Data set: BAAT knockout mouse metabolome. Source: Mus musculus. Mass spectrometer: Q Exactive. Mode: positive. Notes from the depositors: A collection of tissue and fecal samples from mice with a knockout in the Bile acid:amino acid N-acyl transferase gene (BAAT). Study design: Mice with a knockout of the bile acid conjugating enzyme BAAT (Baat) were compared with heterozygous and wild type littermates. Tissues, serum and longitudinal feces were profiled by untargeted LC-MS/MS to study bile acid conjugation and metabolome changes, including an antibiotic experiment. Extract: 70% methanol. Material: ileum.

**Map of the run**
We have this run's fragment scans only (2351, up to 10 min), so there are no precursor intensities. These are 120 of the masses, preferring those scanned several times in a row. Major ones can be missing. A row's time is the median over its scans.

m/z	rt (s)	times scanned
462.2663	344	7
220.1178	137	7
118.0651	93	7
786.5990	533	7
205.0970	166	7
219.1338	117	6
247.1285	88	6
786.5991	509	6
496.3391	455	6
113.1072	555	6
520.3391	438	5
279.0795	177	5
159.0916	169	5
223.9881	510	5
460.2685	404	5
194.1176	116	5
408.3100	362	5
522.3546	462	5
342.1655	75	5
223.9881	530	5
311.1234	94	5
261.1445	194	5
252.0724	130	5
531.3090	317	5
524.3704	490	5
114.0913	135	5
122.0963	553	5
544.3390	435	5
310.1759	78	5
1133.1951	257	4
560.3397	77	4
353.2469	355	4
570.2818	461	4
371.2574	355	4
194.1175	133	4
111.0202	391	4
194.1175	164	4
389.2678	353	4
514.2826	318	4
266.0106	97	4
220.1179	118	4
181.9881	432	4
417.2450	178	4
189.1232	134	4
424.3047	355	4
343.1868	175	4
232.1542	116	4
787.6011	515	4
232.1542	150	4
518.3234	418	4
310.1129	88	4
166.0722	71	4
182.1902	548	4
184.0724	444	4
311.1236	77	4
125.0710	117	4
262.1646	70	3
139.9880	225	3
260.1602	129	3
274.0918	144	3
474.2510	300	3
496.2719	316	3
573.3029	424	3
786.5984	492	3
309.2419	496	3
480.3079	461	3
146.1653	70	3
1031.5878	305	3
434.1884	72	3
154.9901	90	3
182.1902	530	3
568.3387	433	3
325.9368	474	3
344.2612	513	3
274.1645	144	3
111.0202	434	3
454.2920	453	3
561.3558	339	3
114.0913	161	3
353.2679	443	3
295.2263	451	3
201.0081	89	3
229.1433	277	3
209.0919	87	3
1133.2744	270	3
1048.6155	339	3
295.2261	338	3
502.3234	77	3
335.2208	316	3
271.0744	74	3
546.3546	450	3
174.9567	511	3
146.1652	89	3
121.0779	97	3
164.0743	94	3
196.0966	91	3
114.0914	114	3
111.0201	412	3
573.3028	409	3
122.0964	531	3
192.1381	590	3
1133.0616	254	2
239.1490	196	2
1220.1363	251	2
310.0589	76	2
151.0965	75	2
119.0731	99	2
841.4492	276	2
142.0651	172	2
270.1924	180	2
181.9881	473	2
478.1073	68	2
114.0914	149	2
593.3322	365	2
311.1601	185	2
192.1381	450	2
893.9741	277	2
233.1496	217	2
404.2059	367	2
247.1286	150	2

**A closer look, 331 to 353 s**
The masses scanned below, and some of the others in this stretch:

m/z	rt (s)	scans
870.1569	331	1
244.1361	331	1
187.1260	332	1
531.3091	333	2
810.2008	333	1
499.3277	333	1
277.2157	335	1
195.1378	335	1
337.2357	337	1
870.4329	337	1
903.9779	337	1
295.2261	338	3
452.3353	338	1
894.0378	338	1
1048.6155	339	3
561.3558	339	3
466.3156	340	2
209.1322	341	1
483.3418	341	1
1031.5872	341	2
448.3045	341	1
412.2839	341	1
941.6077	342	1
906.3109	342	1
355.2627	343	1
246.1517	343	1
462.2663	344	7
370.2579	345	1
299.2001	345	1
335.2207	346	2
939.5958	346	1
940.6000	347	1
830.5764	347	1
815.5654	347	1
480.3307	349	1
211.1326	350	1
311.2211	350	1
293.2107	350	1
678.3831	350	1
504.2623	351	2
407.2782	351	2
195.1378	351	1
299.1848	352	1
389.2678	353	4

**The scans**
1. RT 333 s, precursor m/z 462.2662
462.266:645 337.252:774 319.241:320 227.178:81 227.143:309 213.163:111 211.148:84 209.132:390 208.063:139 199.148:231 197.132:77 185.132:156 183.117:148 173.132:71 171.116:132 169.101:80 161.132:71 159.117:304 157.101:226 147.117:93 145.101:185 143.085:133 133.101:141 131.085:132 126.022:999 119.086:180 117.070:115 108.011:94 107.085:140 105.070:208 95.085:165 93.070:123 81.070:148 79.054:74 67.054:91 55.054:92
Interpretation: Level 3: related to the [M+H-2H2O]+ ion of (((7a,12b)-7,12-dihydroxy-24-oxocholan-24-yl)amino)ethanesulfonic acid, CC(CCC(=O)NCCS(=O)(=O)O)C1CCC2C3C(O)CC4CCCCC4(C)C3CC(O)C12C, with -H2 (-2.0157 Da). That gives C26H40NO4S+. The link is tentative.
Peaks: 462.266 C26H40NO4S+ precursor; 337.252 C24H33O+ (C2H7NO3S lost); 319.241 C24H31+; 227.178 C17H23+; 227.143 C16H19O+; 213.163 C16H21+; 211.148 C16H19+; 209.132 C16H17+; 208.063 C7H14NO4S+; 199.148 C15H19+; 197.132 C15H17+; 185.132 C14H17+; 183.117 C14H15+; 173.132 C13H17+; 171.116 C13H15+; 169.101 C13H13+; 161.132 C12H17+; 159.117 C12H15+; 157.101 C12H13+; 147.117 C11H15+; 145.101 C11H13+; 143.085 C11H11+; 133.101 C10H13+; 131.085 C10H11+; 126.022 C2H8NO3S+; 119.086 C9H11+; 117.070 C9H9+; 108.011 C2H6NO2S+; 107.085 C8H11+; 105.070 C8H9+; 95.085 C7H11+; 93.070 C7H9+; 81.070 C6H9+; 79.054 C6H7+; 67.054 C5H7+; 55.054 C4H7+

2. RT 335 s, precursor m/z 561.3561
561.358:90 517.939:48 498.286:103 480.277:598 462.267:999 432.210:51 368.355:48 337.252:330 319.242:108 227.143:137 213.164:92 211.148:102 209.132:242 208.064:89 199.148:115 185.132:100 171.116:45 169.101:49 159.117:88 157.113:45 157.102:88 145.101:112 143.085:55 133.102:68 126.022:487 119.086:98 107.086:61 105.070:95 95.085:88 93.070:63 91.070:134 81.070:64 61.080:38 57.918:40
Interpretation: Ion C28H53N2O7S+, likely [M+NH4]+ of C28H49NO7S; structure open.
Ranked candidates for C28H49NO7S [M+NH4]+: CCOC1CCC2(C)C(C1)CC(O)C1C2CC(O)C2(C)C(C(C)CCC(=O)NCCS(=O)(=O)O)CCC12 (in silico) (0.07); CCOC1CC2CC(O)CCC2(C)C2CC(O)C3(C)C(C(C)CCC(=O)NCCS(=O)(=O)O)CCC3C12 (in silico) (0.06); none of these (0.87)
Peaks: 561.358 C28H53N2O7S+ precursor; 480.277 C26H42NO5S+; 462.267 C26H40NO4S+; 337.252 C16H37N2O3S+; 319.242 C16H35N2O2S+; 227.143 C16H19O+; 213.164 C16H21+; 211.148 C16H19+; 208.064 C7H14NO4S+; 199.148 C15H19+; 185.132 C14H17+; 171.116 C13H15+; 169.101 C13H13+; 159.117 C12H15+; 157.102 C12H13+; 145.101 C11H13+; 143.085 C11H11+; 133.102 C10H13+; 126.022 C2H8NO3S+; 119.086 C9H11+; 107.086 C8H11+; 105.070 C8H9+; 95.085 C7H11+; 93.070 C7H9+; 81.070 C6H9+

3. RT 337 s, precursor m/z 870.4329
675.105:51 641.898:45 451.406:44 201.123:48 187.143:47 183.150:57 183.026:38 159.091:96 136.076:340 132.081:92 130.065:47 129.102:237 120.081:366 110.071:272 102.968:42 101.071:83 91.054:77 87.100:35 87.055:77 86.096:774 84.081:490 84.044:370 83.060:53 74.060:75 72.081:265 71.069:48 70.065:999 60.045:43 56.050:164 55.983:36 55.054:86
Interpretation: By mass alone: 159.091 C10H11N2+, 136.076 C8H10NO+, 132.081 C9H10N+, 129.102 C6H13N2O+, 120.081 C8H10N+, 110.071 C5H8N3+, 101.071 C4H9N2O+, 91.054 C7H7+, 87.055 C3H7N2O+, 86.096 C5H12N+, 84.081 C5H10N+, 84.044 C4H6NO+, 83.060 C4H7N2+, 74.060 C3H8NO+, 72.081 C4H10N+, 70.065 C4H8N+, 56.050 C3H6N+, 55.054 C4H7+. Possible markers: 136.076 (tyrosine immonium), 120.081 (phenylalanine immonium), 110.071 (histidine immonium).

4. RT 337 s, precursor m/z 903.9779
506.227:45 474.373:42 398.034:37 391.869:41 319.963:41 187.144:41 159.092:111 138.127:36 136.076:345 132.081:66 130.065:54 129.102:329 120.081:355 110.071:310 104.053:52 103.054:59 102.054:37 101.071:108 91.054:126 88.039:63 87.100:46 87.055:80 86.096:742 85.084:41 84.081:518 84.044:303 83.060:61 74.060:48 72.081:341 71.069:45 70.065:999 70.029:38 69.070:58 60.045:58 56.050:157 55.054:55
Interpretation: By mass alone: 159.092 C10H11N2+, 136.076 C8H10NO+, 132.081 C9H10N+, 130.065 C9H8N+, 129.102 C6H13N2O+, 120.081 C8H10N+, 110.071 C5H8N3+, 103.054 C8H7+, 101.071 C4H9N2O+, 91.054 C7H7+, 88.039 C3H6NO2+, 87.055 C3H7N2O+, 86.096 C5H12N+, 84.081 C5H10N+, 84.044 C4H6NO+, 83.060 C4H7N2+, 72.081 C4H10N+, 70.065 C4H8N+, 69.070 C5H9+, 60.045 C2H6NO+, 56.050 C3H6N+, 55.054 C4H7+. Possible markers: 136.076 (tyrosine immonium), 120.081 (phenylalanine immonium), 110.071 (histidine immonium).

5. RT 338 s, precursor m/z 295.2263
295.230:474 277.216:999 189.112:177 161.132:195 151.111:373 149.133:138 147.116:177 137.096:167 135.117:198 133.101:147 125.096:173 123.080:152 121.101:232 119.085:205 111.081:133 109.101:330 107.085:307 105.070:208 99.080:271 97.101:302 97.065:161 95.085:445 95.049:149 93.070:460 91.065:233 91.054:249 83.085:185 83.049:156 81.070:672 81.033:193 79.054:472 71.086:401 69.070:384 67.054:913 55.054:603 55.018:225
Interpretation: The ion is C18H31O3+.
Peaks: 295.230 C18H31O3+ precursor; 277.216 C18H29O2+ (H2O lost); 161.132 C12H17+ (C6H14O3 lost); 151.111 C10H15O+ (C8H16O2 lost); 149.133 C11H17+ (C7H14O3 lost); 147.116 C11H15+ (C7H16O3 lost); 137.096 C9H13O+ (C9H18O2 lost); 135.117 C10H15+ (C8H16O3 lost); 133.101 C10H13+ (C8H18O3 lost); 125.096 C8H13O+ (C10H18O2 lost); 123.080 C8H11O+ (C10H20O2 lost); 121.101 C9H13+ (C9H18O3 lost); 119.085 C9H11+ (C9H20O3 lost); 111.081 C7H11O+ (C11H20O2 lost); 109.101 C8H13+ (C10H18O3 lost); 107.085 C8H11+ (C10H20O3 lost); 105.070 C8H9+ (C10H22O3 lost); 99.080 C6H11O+ (C12H20O2 lost); 97.101 C7H13+ (C11H18O3 lost); 97.065 C6H9O+ (C12H22O2 lost); 95.085 C7H11+; 95.049 C6H7O+; 93.070 C7H9+; 91.054 C7H7+; 83.085 C6H11+; 83.049 C5H7O+; 81.070 C6H9+; 81.033 C5H5O+; 79.054 C6H7+; 71.086 C5H11+; 69.070 C5H9+; 67.054 C5H7+; 55.054 C4H7+; 55.018 C3H3O+

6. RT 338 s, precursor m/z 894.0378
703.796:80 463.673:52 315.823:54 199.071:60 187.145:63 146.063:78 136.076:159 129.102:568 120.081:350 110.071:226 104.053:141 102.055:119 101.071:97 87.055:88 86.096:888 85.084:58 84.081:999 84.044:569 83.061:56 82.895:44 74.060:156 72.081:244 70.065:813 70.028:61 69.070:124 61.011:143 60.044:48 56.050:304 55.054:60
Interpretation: By mass alone: 136.076 C8H10NO+, 129.102 C6H13N2O+, 120.081 C8H10N+, 110.071 C5H8N3+, 102.055 C4H8NO2+, 101.071 C4H9N2O+, 87.055 C3H7N2O+, 86.096 C5H12N+, 84.081 C5H10N+, 84.044 C4H6NO+, 83.061 C4H7N2+, 74.060 C3H8NO+, 72.081 C4H10N+, 70.065 C4H8N+, 70.028 C3H4NO+, 69.070 C5H9+, 56.050 C3H6N+, 55.054 C4H7+. Possible markers: 136.076 (tyrosine immonium), 120.081 (phenylalanine immonium), 110.071 (histidine immonium).

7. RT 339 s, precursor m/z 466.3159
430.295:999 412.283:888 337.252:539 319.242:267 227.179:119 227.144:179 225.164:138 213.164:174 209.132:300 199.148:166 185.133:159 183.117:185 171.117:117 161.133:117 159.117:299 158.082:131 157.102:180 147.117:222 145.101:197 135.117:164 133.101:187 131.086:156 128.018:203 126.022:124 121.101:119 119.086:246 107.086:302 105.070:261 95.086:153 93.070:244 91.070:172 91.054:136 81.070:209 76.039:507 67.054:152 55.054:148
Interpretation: Neutral formula C26H43NO6 ([M+H]+); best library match glycocholic acid, SMILES CC(CCC(=O)NCC(=O)O)C1CCC2C3C(O)CC4CC(O)CCC4(C)C3CC(O)C12C. Isomers are not excluded.
Peaks: 430.295 C26H40NO4+ (2 H2O lost); 412.283 C26H38NO3+ (3 H2O lost); 337.252 C24H33O+; 319.242 C24H31+; 227.179 C17H23+; 227.144 C16H19O+; 225.164 C17H21+; 213.164 C16H21+; 209.132 C16H17+; 199.148 C15H19+; 185.133 C14H17+; 183.117 C14H15+; 171.117 C13H15+; 161.133 C12H17+; 159.117 C12H15+; 157.102 C12H13+; 147.117 C11H15+; 145.101 C11H13+; 135.117 C10H15+; 133.101 C10H13+; 131.086 C10H11+; 121.101 C9H13+; 119.086 C9H11+; 107.086 C8H11+; 105.070 C8H9+; 95.086 C7H11+; 93.070 C7H9+; 91.054 C7H7+; 81.070 C6H9+; 76.039 C2H6NO2+; 67.054 C5H7+; 55.054 C4H7+

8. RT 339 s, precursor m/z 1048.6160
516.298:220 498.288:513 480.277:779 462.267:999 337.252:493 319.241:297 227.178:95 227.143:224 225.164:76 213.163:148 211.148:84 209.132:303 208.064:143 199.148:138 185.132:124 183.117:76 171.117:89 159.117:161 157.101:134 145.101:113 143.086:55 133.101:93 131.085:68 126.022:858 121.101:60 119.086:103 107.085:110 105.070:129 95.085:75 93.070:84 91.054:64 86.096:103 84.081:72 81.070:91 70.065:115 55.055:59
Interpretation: The ion is C52H94N3O14S2+. This ion alone may not settle the call.
Peaks: 516.298 C26H46NO7S+; 480.277 C26H42NO5S+; 227.143 C16H19O+; 225.164 C17H21+; 213.163 C16H21+; 211.148 C16H19+; 208.064 C7H14NO4S+; 199.148 C15H19+; 185.132 C14H17+; 183.117 C14H15+; 171.117 C13H15+; 159.117 C12H15+; 157.101 C12H13+; 145.101 C11H13+; 143.086 C11H11+; 133.101 C10H13+; 131.085 C10H11+; 126.022 C2H8NO3S+; 121.101 C9H13+; 119.086 C9H11+; 107.085 C8H11+; 105.070 C8H9+; 95.085 C7H11+; 93.070 C7H9+; 91.054 C7H7+; 86.096 C5H12N+; 84.081 C5H10N+; 81.070 C6H9+; 70.065 C4H8N+; 55.055 C4H7+

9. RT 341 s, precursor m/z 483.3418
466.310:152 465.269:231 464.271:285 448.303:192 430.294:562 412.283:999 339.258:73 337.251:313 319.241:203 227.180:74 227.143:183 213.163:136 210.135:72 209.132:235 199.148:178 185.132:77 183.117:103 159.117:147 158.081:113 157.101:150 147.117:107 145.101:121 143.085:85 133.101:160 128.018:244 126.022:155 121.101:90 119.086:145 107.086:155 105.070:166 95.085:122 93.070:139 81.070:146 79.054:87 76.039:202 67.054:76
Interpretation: Comes out with scan 7, and together they fit one molecule, C26H43NO6, as [M+H]+ there and [M+NH4]+ here. Tentatively glycocholic acid, CC(CCC(=O)NCC(=O)O)C1CCC2C3C(O)CC4CC(O)CCC4(C)C3CC(O)C12C (C26H43NO6, [M+NH4]+). Class: Steroids and steroid derivatives.
Ranked candidates for C26H43NO6 [M+NH4]+: glycocholic acid, CC(CCC(=O)NCC(=O)O)C1CCC2C3C(O)CC4CC(O)CCC4(C)C3CC(O)C12C (0.69); CC(CCC(=O)NCC(=O)O)C1CCC2C3(O)CCC4CC(O)CCC4(C)C3CC(O)C12C (0.07); CC(CCC(=O)NCC(=O)O)C1CCC2C3CC(O)C4C(O)CCCC4(C)C3CC(O)C12C (0.04); none of these (0.20)
Peaks: 430.294 C26H40NO4+ (2 H2O + NH3 lost); 412.283 C26H38NO3+; 337.251 C24H33O+; 319.241 C24H31+; 227.180 C17H23+; 227.143 C16H19O+; 213.163 C16H21+; 209.132 C16H17+; 199.148 C15H19+; 185.132 C14H17+; 183.117 C14H15+; 159.117 C12H15+; 158.081 C7H12NO3+; 157.101 C12H13+; 147.117 C11H15+; 145.101 C11H13+; 143.085 C11H11+; 133.101 C10H13+; 121.101 C9H13+; 119.086 C9H11+; 107.086 C8H11+; 105.070 C8H9+; 95.085 C7H11+; 93.070 C7H9+; 81.070 C6H9+; 79.054 C6H7+; 76.039 C2H6NO2+; 67.054 C5H7+

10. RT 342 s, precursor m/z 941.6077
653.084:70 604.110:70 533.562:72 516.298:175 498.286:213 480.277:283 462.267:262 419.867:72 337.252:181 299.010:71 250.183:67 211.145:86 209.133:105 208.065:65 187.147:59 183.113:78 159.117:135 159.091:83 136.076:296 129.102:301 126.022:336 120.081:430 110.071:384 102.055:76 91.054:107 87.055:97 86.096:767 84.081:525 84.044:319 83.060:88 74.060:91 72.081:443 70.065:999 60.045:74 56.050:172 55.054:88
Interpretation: Tentative composition C54H89N2O7S2+. This ion alone may not settle the call.
Peaks: 516.298 C26H46NO7S+; 480.277 C26H42NO5S+; 462.267 C26H40NO4S+; 250.183 C12H28NO2S+; 211.145 C11H19N2O2+; 209.133 C16H17+; 183.113 C9H15N2O2+; 159.117 C12H15+; 159.091 C10H11N2+; 136.076 C8H10NO+; 129.102 C6H13N2O+; 126.022 C2H8NO3S+; 120.081 C8H10N+; 102.055 C4H8NO2+; 91.054 C7H7+; 87.055 C3H7N2O+; 86.096 C5H12N+; 84.081 C5H10N+; 84.044 C4H6NO+; 83.060 C4H7N2+; 74.060 C3H8NO+; 72.081 C4H10N+; 70.065 C4H8N+; 60.045 C2H6NO+; 56.050 C3H6N+; 55.054 C4H7+

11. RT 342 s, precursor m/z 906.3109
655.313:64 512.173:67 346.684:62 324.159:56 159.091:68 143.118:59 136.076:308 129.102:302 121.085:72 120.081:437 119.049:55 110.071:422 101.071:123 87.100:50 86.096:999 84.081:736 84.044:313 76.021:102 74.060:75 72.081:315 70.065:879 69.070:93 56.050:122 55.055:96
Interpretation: By mass alone: 159.091 C10H11N2+, 143.118 C7H15N2O+, 136.076 C8H10NO+, 129.102 C6H13N2O+, 120.081 C8H10N+, 110.071 C5H8N3+, 101.071 C4H9N2O+, 86.096 C5H12N+, 84.081 C5H10N+, 84.044 C4H6NO+, 74.060 C3H8NO+, 72.081 C4H10N+, 70.065 C4H8N+, 69.070 C5H9+, 56.050 C3H6N+, 55.055 C4H7+. Possible markers: 136.076 (tyrosine immonium), 120.081 (phenylalanine immonium), 110.071 (histidine immonium).

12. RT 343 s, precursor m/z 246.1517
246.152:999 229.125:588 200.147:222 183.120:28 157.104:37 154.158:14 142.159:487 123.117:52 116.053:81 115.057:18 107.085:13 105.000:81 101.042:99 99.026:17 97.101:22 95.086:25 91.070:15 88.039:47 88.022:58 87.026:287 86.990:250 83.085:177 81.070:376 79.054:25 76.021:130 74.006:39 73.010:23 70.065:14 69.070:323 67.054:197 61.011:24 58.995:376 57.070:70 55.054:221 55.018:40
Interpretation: Likely 2-octyl-1,3-thiazolidine-4-carboxylic acid, CCCCCCCCC1NC(C(=O)O)CS1 (C12H23NO2S, [M+H]+).
Ranked candidates for C12H23NO2S [M+H]+: 2-octyl-1,3-thiazolidine-4-carboxylic acid, CCCCCCCCC1NC(C(=O)O)CS1 (0.70); none of these (0.30)
Peaks: 246.152 C12H24NO2S+ precursor; 229.125 C12H21O2S+ (NH3 lost); 200.147 C11H22NS+ (CH2O2 lost); 183.120 C11H19S+ (CH5NO2 lost); 157.104 C9H17S+ (C3H7NO2 lost); 142.159 C9H20N+ (C3H4O2S lost); 123.117 C9H15+ (C3H9NO2S lost); 116.053 C5H10NS+ (C7H14O2 lost); 105.000 C3H5O2S+ (C9H19N lost); 101.042 C5H9S+ (C7H15NO2 lost); 95.086 C7H11+ (C5H13NO2S lost); 88.039 C3H6NO2+ (C9H18S lost); 88.022 C3H6NS+ (C9H18O2 lost); 87.026 C4H7S+ (C8H17NO2 lost); 86.990 C3H3OS+ (C9H21NO lost); 83.085 C6H11+ (C6H13NO2S lost); 81.070 C6H9+ (C6H15NO2S lost); 79.054 C6H7+; 76.021 C2H6NS+ (C10H18O2 lost); 74.006 C2H4NS+ (C10H20O2 lost); 69.070 C5H9+ (C7H15NO2S lost); 67.054 C5H7+ (C7H17NO2S lost); 61.011 C2H5S+ (C10H19NO2 lost); 58.995 C2H3S+ (C10H21NO2 lost); 57.070 C4H9+ (C8H15NO2S lost); 55.054 C4H7+ (C8H17NO2S lost); 55.018 C3H3O+ (C9H21NOS lost)

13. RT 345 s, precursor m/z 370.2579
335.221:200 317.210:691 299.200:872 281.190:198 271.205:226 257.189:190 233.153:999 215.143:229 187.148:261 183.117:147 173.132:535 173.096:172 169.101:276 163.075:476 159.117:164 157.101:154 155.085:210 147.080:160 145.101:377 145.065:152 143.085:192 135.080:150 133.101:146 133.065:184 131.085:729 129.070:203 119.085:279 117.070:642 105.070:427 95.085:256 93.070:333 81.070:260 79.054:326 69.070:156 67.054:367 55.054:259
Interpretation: The ion is C20H36NO5+. Class: Fatty Acyls.
Peaks: 335.221 C20H31O4+ (H2O + NH3 lost); 317.210 C20H29O3+ (2 H2O + NH3 lost); 299.200 C20H27O2+; 281.190 C20H25O+; 271.205 C19H27O+; 257.189 C18H25O+; 187.148 C14H19+; 183.117 C14H15+; 173.132 C13H17+; 173.096 C12H13O+; 169.101 C13H13+; 163.075 C10H11O2+; 159.117 C12H15+; 157.101 C12H13+; 155.085 C12H11+; 147.080 C10H11O+; 145.101 C11H13+; 145.065 C10H9O+; 143.085 C11H11+; 135.080 C9H11O+; 133.101 C10H13+; 133.065 C9H9O+; 131.085 C10H11+; 129.070 C10H9+; 119.085 C9H11+; 117.070 C9H9+; 105.070 C8H9+; 95.085 C7H11+; 93.070 C7H9+; 81.070 C6H9+; 79.054 C6H7+; 69.070 C5H9+; 67.054 C5H7+; 55.054 C4H7+

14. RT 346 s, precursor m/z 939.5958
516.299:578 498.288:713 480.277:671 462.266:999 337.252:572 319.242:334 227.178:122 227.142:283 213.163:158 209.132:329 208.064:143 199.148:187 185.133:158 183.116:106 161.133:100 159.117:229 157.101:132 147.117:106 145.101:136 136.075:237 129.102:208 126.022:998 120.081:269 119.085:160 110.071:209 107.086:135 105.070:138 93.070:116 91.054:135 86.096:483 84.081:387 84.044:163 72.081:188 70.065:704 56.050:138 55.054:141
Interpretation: By mass alone: 161.133 C12H17+, 159.117 C12H15+, 157.101 C12H13+, 147.117 C11H15+, 145.101 C11H13+, 136.075 C8H10NO+, 129.102 C6H13N2O+, 120.081 C8H10N+, 119.085 C9H11+, 110.071 C5H8N3+, 107.086 C8H11+, 105.070 C8H9+, 93.070 C7H9+, 91.054 C7H7+, 86.096 C5H12N+, 84.081 C5H10N+, 84.044 C4H6NO+, 72.081 C4H10N+, 70.065 C4H8N+, 56.050 C3H6N+, 55.054 C4H7+. Possible markers: 136.075 (tyrosine immonium), 120.081 (phenylalanine immonium), 110.071 (histidine immonium).

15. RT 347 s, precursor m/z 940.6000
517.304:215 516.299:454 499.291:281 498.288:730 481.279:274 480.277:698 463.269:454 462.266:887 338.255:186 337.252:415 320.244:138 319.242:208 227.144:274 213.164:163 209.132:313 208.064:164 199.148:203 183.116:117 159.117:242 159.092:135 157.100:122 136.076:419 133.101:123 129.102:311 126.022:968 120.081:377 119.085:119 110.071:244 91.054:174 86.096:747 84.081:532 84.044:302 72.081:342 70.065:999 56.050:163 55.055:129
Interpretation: By mass alone: 159.117 C12H15+, 159.092 C10H11N2+, 157.100 C12H13+, 136.076 C8H10NO+, 133.101 C10H13+, 129.102 C6H13N2O+, 120.081 C8H10N+, 119.085 C9H11+, 110.071 C5H8N3+, 91.054 C7H7+, 86.096 C5H12N+, 84.081 C5H10N+, 84.044 C4H6NO+, 72.081 C4H10N+, 70.065 C4H8N+, 56.050 C3H6N+, 55.055 C4H7+. Possible markers: 136.076 (tyrosine immonium), 120.081 (phenylalanine immonium), 110.071 (histidine immonium).

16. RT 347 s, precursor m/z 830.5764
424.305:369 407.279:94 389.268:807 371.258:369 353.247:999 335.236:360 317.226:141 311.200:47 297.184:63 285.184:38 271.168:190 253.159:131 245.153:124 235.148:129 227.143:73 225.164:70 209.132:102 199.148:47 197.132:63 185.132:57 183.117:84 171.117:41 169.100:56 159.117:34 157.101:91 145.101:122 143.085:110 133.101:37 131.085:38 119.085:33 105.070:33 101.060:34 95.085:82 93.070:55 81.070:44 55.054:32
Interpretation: Tentatively 3-Dehydrocholic acid, CC(CCC(=O)O)C1CCC2C3C(O)CC4CC(=O)CCC4(C)C3CC(O)C12C (C24H38O5, [2M+NH4]+). This ion alone may not settle the call.
Peaks: 424.305 C24H42NO5+; 407.279 C24H39O5+; 389.268 C24H37O4+; 371.258 C24H35O3+; 353.247 C24H33O2+; 335.236 C24H31O+; 317.226 C24H29+; 311.200 C21H27O2+; 297.184 C20H25O2+; 271.168 C18H23O2+; 253.159 C18H21O+; 245.153 C16H21O2+; 235.148 C18H19+; 227.143 C16H19O+; 225.164 C17H21+; 209.132 C16H17+; 199.148 C15H19+; 197.132 C15H17+; 185.132 C14H17+; 183.117 C14H15+; 171.117 C13H15+; 169.100 C13H13+; 157.101 C12H13+; 145.101 C11H13+; 143.085 C11H11+; 95.085 C7H11+; 93.070 C7H9+; 81.070 C6H9+

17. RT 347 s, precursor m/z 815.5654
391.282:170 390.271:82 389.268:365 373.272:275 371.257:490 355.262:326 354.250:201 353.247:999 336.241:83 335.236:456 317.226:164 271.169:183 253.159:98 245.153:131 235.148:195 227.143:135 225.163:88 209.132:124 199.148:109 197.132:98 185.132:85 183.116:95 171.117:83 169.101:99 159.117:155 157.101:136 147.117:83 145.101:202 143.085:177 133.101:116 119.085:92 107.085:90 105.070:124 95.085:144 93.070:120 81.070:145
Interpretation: Tentative composition C48H79O10+. This ion alone may not settle the call.
Peaks: 389.268 C24H37O4+; 373.272 C24H37O3+; 371.257 C24H35O3+; 355.262 C24H35O2+; 353.247 C24H33O2+; 335.236 C24H31O+; 317.226 C24H29+; 271.169 C18H23O2+; 253.159 C18H21O+; 245.153 C16H21O2+; 235.148 C18H19+; 227.143 C16H19O+; 225.163 C17H21+; 209.132 C16H17+; 199.148 C15H19+; 197.132 C15H17+; 185.132 C14H17+; 183.116 C14H15+; 171.117 C13H15+; 169.101 C13H13+; 159.117 C12H15+; 157.101 C12H13+; 147.117 C11H15+; 145.101 C11H13+; 143.085 C11H11+; 133.101 C10H13+; 119.085 C9H11+; 107.085 C8H11+; 105.070 C8H9+; 95.085 C7H11+; 93.070 C7H9+; 81.070 C6H9+

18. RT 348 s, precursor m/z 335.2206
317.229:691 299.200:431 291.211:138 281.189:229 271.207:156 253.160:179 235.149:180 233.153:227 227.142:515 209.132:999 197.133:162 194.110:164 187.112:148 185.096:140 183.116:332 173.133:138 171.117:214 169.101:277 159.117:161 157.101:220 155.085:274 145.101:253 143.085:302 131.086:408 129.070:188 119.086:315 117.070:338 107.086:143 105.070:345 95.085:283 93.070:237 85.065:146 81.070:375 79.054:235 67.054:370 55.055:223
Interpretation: Tentative composition C20H31O4+.
Ranked candidates: PGD2 (LMFA03010004), CCCCCC(O)C=CC1C(=O)CC(O)C1CC=CCCCC(=O)O as [M+H-H2O]+ (0.07); O=C(O)CCCC=CCC1C(=O)C=CC1C=CCCCCCCO as [M+H]+ (0.03); none of these (0.90)
Peaks: 299.200 C20H27O2+ (2 H2O lost); 233.153 C15H21O2+ (C5H10O2 lost); 187.112 C13H15O+ (C7H16O3 lost); 183.116 C14H15+; 173.133 C13H17+ (C7H14O4 lost); 171.117 C13H15+ (C7H16O4 lost); 169.101 C13H13+; 159.117 C12H15+ (C8H16O4 lost); 157.101 C12H13+ (C8H18O4 lost); 155.085 C12H11+; 145.101 C11H13+ (C9H18O4 lost); 143.085 C11H11+ (C9H20O4 lost); 131.086 C10H11+; 129.070 C10H9+; 119.086 C9H11+; 117.070 C9H9+; 107.086 C8H11+; 105.070 C8H9+; 95.085 C7H11+; 93.070 C7H9+; 85.065 C5H9O+; 81.070 C6H9+; 79.054 C6H7+; 67.054 C5H7+; 55.055 C4H7+

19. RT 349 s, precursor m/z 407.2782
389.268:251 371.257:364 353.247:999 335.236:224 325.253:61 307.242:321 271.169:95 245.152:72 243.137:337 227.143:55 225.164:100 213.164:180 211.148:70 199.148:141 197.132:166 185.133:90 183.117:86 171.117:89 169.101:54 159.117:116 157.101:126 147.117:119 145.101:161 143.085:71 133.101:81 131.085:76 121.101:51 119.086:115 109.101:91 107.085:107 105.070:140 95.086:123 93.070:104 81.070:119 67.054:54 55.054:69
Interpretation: Appears at about the same time as scan 16, and together they fit one molecule, C24H38O5, as [2M+NH4]+ there and [M+H]+ here. Going by this scan only: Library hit: 3-alpha-7-beta-12-keto; C24H38O5; [M+H]+; CC(CCC(=O)O)C1CCC2C3C(O)CC4CC(O)CCC4(C)C3CC(=O)C12C.
Peaks: 389.268 C24H37O4+ (H2O lost); 371.257 C24H35O3+ (2 H2O lost); 353.247 C24H33O2+ (3 H2O lost); 335.236 C24H31O+; 325.253 C23H33O+; 307.242 C23H31+; 213.164 C16H21+ (C8H18O5 lost); 211.148 C16H19+; 199.148 C15H19+; 197.132 C15H17+; 185.133 C14H17+; 183.117 C14H15+; 171.117 C13H15+; 169.101 C13H13+; 159.117 C12H15+; 157.101 C12H13+; 147.117 C11H15+; 145.101 C11H13+; 143.085 C11H11+; 133.101 C10H13+; 131.085 C10H11+; 121.101 C9H13+; 119.086 C9H11+; 109.101 C8H13+; 107.085 C8H11+; 105.070 C8H9+; 95.086 C7H11+; 93.070 C7H9+; 81.070 C6H9+

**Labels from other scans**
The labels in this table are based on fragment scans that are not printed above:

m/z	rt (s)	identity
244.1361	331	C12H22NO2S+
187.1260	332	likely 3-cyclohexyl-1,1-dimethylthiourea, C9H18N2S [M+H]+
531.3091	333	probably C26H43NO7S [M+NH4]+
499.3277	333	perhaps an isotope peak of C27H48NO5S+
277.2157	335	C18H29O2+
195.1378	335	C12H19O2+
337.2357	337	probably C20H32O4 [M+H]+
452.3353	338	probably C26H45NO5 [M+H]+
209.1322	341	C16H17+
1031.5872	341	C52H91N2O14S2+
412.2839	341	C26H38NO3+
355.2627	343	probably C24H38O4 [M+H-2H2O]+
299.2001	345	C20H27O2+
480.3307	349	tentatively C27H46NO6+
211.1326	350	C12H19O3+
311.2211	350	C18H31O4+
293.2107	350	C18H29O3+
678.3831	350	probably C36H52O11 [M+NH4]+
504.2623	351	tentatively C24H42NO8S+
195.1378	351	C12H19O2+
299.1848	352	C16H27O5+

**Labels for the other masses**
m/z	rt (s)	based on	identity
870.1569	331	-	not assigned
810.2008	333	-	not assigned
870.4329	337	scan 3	not assigned
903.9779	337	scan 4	not assigned
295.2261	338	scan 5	C18H31O3+
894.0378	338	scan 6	not assigned
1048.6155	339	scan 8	probably C52H94N3O14S2+
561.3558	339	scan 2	probably C28H49NO7S [M+NH4]+
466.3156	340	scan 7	putatively glycocholic acid, C26H43NO6 [M+H]+
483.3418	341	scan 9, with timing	probably [M+NH4]+ of the molecule that gives 466.3156 (putatively glycocholic acid)
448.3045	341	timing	probably [M+H-H2O]+ of the molecule that gives 466.3156 (putatively glycocholic acid)
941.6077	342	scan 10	tentatively C54H89N2O7S2+
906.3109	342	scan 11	not assigned
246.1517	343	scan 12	likely 2-octyl-1,3-thiazolidine-4-carboxylic acid, C12H23NO2S [M+H]+
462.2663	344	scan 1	C26H40NO4S+
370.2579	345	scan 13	C20H36NO5+
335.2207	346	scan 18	tentatively C20H31O4+
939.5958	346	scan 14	not assigned
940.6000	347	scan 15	not assigned
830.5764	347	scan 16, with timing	tentatively 3-Dehydrocholic acid, C24H38O5 [2M+NH4]+, though it may just be [2M+NH4]+ of the molecule that gives 407.2782 (putatively 3-alpha-7-beta-12-keto)
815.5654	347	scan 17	tentatively C48H79O10+
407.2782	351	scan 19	putatively 3-alpha-7-beta-12-keto, C24H38O5 [M+H]+
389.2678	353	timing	probably [M+H-H2O]+ of the molecule that gives 407.2782 (putatively 3-alpha-7-beta-12-keto)

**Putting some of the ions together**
- At 340 s, 3 masses probably come from one molecule, putatively glycocholic acid (C26H43NO6): 466.3156 [M+H]+, 483.3418 [M+NH4]+ and 448.3045 [M+H-H2O]+.
- At 351 s, 2 masses probably come from one molecule, putatively 3-alpha-7-beta-12-keto (C24H38O5): 407.2782 [M+H]+ and 389.2678 [M+H-H2O]+.